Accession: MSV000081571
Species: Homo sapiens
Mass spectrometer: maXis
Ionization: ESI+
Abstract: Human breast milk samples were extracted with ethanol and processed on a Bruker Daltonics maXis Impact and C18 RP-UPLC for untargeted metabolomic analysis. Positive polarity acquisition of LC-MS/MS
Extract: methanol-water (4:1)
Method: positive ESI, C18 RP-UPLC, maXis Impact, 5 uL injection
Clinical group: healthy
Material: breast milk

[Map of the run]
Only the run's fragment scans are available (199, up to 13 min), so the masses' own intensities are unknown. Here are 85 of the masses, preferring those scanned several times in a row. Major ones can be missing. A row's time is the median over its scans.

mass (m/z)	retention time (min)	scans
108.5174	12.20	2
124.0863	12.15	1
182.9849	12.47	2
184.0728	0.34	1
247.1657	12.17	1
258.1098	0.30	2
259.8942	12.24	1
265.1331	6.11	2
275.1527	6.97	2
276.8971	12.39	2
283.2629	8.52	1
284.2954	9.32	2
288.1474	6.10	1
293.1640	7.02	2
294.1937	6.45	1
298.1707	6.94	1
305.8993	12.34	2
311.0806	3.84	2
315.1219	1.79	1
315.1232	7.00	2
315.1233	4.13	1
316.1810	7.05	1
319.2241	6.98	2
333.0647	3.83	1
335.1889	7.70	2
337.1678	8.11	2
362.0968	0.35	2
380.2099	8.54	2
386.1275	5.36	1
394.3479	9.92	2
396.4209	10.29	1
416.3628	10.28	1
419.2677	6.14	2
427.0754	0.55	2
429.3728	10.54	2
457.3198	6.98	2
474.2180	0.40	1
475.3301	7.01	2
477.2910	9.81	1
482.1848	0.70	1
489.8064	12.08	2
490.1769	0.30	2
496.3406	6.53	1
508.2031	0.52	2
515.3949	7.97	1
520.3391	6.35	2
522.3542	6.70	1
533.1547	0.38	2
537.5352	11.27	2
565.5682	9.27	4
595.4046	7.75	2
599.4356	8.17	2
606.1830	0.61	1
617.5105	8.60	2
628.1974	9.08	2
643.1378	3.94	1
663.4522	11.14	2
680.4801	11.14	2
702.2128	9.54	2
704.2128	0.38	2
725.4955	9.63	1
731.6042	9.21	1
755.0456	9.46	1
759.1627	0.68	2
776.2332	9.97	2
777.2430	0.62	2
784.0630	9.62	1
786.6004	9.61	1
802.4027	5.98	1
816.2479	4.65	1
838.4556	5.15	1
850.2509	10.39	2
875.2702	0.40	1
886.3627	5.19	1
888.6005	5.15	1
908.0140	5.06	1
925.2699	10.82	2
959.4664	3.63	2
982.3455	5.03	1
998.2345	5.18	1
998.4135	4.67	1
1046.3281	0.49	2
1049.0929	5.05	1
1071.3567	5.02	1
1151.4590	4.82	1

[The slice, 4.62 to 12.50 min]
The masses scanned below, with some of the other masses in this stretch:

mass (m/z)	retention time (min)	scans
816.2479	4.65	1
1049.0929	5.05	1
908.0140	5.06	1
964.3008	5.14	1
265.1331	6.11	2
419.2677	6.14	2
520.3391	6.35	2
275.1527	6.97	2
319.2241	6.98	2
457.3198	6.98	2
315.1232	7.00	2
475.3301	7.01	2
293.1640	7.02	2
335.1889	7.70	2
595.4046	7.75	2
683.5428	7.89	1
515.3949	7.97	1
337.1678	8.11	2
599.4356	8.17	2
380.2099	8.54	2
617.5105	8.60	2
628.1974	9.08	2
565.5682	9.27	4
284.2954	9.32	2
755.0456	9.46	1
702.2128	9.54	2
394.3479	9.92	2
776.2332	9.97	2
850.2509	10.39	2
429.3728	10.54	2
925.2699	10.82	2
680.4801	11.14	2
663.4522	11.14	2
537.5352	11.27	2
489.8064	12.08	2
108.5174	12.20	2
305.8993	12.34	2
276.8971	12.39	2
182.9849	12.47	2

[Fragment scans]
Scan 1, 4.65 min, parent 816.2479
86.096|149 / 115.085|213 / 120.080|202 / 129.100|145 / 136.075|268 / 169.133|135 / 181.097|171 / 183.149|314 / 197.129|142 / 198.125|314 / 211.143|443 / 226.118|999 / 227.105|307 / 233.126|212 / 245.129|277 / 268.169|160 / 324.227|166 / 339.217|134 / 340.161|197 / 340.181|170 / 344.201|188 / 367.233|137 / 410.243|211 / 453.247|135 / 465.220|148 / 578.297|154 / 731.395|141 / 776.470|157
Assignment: Fragments with one fitting formula: 120.080 C8H10N+, 86.096 C5H12N+.

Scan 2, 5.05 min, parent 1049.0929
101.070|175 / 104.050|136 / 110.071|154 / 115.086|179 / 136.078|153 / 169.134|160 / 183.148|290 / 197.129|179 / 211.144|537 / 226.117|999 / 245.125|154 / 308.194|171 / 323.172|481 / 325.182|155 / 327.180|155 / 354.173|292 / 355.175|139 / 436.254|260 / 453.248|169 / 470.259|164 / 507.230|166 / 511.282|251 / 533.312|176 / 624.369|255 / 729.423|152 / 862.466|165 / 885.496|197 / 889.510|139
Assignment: Fragments with one fitting formula: 169.134 C9H17N2O+, 115.086 C5H11N2O+, 101.070 C4H9N2O+.

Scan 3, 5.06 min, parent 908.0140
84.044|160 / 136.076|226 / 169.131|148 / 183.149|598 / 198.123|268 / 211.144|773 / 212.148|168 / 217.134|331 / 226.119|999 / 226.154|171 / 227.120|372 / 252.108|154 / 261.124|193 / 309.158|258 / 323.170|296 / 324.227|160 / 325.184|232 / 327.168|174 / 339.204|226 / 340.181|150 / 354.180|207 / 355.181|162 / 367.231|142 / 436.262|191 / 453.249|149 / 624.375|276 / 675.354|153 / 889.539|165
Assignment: Fragments with one fitting formula: 136.076 C8H10NO+, 84.044 C4H6NO+.

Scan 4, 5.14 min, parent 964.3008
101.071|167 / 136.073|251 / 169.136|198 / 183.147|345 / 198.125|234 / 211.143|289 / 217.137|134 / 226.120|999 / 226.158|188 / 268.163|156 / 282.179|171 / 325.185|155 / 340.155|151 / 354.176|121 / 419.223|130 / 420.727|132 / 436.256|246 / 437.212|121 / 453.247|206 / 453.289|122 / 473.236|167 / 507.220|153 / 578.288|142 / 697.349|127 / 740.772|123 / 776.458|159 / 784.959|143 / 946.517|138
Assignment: Fragments with one fitting formula: 101.071 C4H9N2O+.

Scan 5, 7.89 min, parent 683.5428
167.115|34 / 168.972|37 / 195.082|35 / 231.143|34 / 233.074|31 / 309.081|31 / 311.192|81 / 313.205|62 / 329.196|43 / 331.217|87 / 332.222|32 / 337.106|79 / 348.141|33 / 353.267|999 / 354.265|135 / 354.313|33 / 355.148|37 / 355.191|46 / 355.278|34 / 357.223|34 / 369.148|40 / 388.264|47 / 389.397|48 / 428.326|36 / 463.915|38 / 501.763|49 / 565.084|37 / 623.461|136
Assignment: The ion is C38H76NaO8+. A better scan would help confirm this.
Assigned peaks:
- 329.196 C17H29O6+

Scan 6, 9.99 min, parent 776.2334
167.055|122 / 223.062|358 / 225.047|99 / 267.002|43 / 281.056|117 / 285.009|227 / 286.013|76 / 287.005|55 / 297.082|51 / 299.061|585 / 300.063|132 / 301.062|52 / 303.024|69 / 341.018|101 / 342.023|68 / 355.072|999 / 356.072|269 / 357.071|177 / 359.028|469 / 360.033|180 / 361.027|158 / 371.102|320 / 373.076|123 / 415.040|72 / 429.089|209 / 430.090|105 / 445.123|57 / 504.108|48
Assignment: Likely siloxane background ion.

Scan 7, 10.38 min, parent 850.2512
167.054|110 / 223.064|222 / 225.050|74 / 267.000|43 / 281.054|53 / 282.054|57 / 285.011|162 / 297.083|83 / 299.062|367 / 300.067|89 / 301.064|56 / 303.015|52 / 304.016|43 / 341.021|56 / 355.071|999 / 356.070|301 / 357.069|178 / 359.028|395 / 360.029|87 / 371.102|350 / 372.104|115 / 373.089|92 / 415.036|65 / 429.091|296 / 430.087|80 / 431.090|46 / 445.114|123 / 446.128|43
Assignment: Likely siloxane background ion.

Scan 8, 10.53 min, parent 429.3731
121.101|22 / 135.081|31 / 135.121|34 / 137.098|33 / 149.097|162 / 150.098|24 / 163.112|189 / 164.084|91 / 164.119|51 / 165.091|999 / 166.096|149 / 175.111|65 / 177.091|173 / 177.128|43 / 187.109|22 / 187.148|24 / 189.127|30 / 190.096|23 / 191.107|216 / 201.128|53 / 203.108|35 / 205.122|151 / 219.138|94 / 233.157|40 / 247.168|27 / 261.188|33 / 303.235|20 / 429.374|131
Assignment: Ion C29H49O2+, likely [M+H]+ of C29H48O2; structure open.
Assigned peaks:
- 163.112 C11H15O+
- 165.091 C10H13O2+
- 177.091 C11H13O2+
- 177.128 C12H17O+
- 191.107 C12H15O2+
- 201.128 C14H17O+
- 205.122 C13H17O2+
- 219.138 C14H19O2+
- 429.374 C29H49O2+ (precursor)

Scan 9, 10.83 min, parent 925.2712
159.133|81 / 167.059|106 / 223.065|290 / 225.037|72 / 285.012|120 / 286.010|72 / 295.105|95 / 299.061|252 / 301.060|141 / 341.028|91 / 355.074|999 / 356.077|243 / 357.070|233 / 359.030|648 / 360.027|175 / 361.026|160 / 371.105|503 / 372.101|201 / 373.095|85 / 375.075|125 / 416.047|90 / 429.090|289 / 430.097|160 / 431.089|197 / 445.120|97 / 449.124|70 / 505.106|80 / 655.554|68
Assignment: Likely siloxane background ion.

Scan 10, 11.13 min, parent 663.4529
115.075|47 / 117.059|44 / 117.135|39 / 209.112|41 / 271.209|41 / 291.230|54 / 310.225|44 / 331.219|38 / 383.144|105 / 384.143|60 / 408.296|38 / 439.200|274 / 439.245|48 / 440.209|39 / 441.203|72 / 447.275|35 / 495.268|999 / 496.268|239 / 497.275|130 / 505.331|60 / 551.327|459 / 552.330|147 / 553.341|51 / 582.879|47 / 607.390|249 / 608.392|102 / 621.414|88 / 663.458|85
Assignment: C42H63O4P, seen as [M+H]+. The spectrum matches Tris(2,4-di-tert-butylphenyl)phosphate, CC(C)(C)c1ccc(OP(=O)(Oc2ccc(C(C)(C)C)cc2C(C)(C)C)Oc2ccc(C(C)(C)C)cc2C(C)(C)C)c(C(C)(C)C)c1 (MSI level 2).
Assigned peaks:
- 495.268 C30H40O4P+
- 551.327 C34H48O4P+
- 607.390 C38H56O4P+ (loss of C4H8)
- 663.458 C42H64O4P+ (precursor)

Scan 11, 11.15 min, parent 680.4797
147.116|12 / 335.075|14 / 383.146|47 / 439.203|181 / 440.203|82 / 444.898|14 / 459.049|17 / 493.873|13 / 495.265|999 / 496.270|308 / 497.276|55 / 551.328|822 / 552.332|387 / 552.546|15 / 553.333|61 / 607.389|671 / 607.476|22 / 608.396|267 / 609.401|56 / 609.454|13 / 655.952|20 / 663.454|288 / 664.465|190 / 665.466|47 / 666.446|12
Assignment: Comes out with scan 10, and together they fit one molecule, C42H63O4P, as [M+H]+ there and [M+NH4]+ here. Likely Tris(2,4-di-tert-butylphenyl)phosphate, CC(C)(C)c1ccc(OP(=O)(Oc2ccc(C(C)(C)C)cc2C(C)(C)C)Oc2ccc(C(C)(C)C)cc2C(C)(C)C)c(C(C)(C)C)c1 (C42H63O4P, [M+NH4]+).
Chance of each structure for C42H63O4P [M+NH4]+:
- 0.80 Tris(2,4-di-tert-butylphenyl)phosphate, CC(C)(C)c1ccc(OP(=O)(Oc2ccc(C(C)(C)C)cc2C(C)(C)C)Oc2ccc(C(C)(C)C)cc2C(C)(C)C)c(C(C)(C)C)c1
- 0.20 none of these
Assigned peaks:
- 439.203 C26H32O4P+
- 495.265 C30H40O4P+
- 551.328 C34H48O4P+
- 607.389 C38H56O4P+ (loss of C4H11N)
- 608.396 C38H57O4P+•
- 663.454 C42H64O4P+ (loss of NH3)

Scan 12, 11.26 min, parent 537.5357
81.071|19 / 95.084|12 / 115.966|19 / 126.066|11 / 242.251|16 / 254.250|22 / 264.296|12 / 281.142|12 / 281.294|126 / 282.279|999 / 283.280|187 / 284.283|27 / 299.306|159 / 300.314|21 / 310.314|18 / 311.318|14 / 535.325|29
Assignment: [M+H]+ of C34H68N2O2; a weak lead is N-[2-(hexadecanoylamino)ethyl]hexadecanamide, CCCCCCCCCCCCCCCC(=O)NCCNC(=O)CCCCCCCCCCCCCCC or something close to it.
Assigned peaks:
- 281.294 C18H37N2+
- 282.279 C18H36NO+
- 299.306 C18H39N2O+

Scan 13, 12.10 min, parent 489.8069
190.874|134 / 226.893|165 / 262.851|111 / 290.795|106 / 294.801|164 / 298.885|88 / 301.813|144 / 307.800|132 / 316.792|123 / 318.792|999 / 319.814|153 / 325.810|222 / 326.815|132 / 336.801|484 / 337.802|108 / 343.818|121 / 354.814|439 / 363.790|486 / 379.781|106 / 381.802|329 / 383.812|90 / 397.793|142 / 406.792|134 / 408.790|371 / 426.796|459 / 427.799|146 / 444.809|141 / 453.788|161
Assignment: Likely inorganic or metal-containing ion.

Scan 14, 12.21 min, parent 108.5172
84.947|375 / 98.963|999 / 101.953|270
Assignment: Likely inorganic or metal-containing ion.

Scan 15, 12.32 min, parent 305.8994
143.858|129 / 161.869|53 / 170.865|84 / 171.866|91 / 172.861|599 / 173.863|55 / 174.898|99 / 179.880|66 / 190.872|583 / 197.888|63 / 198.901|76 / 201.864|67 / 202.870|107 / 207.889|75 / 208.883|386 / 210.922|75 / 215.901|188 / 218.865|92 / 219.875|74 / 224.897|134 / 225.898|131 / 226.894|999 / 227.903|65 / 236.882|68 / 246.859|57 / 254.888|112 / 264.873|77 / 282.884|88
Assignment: Likely inorganic or metal-containing ion.

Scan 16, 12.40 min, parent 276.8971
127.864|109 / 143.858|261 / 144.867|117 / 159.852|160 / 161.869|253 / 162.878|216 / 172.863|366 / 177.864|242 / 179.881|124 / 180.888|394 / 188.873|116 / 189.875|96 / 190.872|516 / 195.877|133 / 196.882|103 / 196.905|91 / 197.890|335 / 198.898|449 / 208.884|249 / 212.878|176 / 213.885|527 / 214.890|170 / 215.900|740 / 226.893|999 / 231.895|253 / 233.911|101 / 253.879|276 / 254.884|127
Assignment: Likely inorganic or metal-containing ion.

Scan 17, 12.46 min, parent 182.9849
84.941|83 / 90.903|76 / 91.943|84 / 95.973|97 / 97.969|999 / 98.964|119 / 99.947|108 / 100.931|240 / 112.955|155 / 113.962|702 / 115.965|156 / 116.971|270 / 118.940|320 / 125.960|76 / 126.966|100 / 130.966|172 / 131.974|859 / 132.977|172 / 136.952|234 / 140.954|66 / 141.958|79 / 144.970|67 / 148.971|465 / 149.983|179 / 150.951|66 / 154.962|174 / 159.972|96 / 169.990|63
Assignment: Likely inorganic or metal-containing ion.

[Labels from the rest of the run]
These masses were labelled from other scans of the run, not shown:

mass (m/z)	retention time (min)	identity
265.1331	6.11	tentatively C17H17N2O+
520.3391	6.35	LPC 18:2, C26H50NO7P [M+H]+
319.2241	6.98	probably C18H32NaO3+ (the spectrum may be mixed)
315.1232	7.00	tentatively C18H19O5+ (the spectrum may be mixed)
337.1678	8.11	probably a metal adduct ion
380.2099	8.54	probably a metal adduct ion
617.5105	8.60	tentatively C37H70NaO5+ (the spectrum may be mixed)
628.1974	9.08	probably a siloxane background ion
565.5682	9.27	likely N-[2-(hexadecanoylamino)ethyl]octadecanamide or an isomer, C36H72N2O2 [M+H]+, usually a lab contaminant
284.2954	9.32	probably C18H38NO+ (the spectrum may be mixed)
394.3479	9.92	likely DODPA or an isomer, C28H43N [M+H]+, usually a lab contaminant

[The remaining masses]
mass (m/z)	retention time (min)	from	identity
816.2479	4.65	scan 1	unknown
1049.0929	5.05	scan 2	unknown
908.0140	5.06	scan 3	unknown
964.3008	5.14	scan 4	unknown
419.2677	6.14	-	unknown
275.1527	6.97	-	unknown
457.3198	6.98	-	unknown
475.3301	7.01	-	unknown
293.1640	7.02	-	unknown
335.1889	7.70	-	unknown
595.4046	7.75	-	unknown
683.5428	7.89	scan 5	probably C38H76NaO8+
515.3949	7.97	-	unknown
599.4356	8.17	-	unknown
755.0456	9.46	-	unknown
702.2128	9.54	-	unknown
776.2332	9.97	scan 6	probably a siloxane background ion
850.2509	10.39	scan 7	probably a siloxane background ion
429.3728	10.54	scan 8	probably C29H48O2 [M+H]+
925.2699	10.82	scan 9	probably a siloxane background ion
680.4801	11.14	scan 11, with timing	probably [M+NH4]+ of the molecule that gives 663.4522 (putatively Tris(2,4-di-tert-butylphenyl)phosphate), usually a lab contaminant
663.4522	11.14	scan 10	putatively Tris(2,4-di-tert-butylphenyl)phosphate, C42H63O4P [M+H]+, usually a lab contaminant
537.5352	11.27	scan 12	tentatively N-[2-(hexadecanoylamino)ethyl]hexadecanamide or an isomer, C34H68N2O2 [M+H]+, usually a lab contaminant
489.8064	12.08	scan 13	probably an inorganic or metal-containing ion
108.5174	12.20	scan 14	probably an inorganic or metal-containing ion
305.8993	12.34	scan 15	probably an inorganic or metal-containing ion
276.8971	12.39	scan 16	probably an inorganic or metal-containing ion
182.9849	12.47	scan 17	probably an inorganic or metal-containing ion

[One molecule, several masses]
- At 11.14 min, 2 masses probably come from one molecule, putatively Tris(2,4-di-tert-butylphenyl)phosphate (C42H63O4P), usually a lab contaminant: 663.4522 [M+H]+ and 680.4801 [M+NH4]+.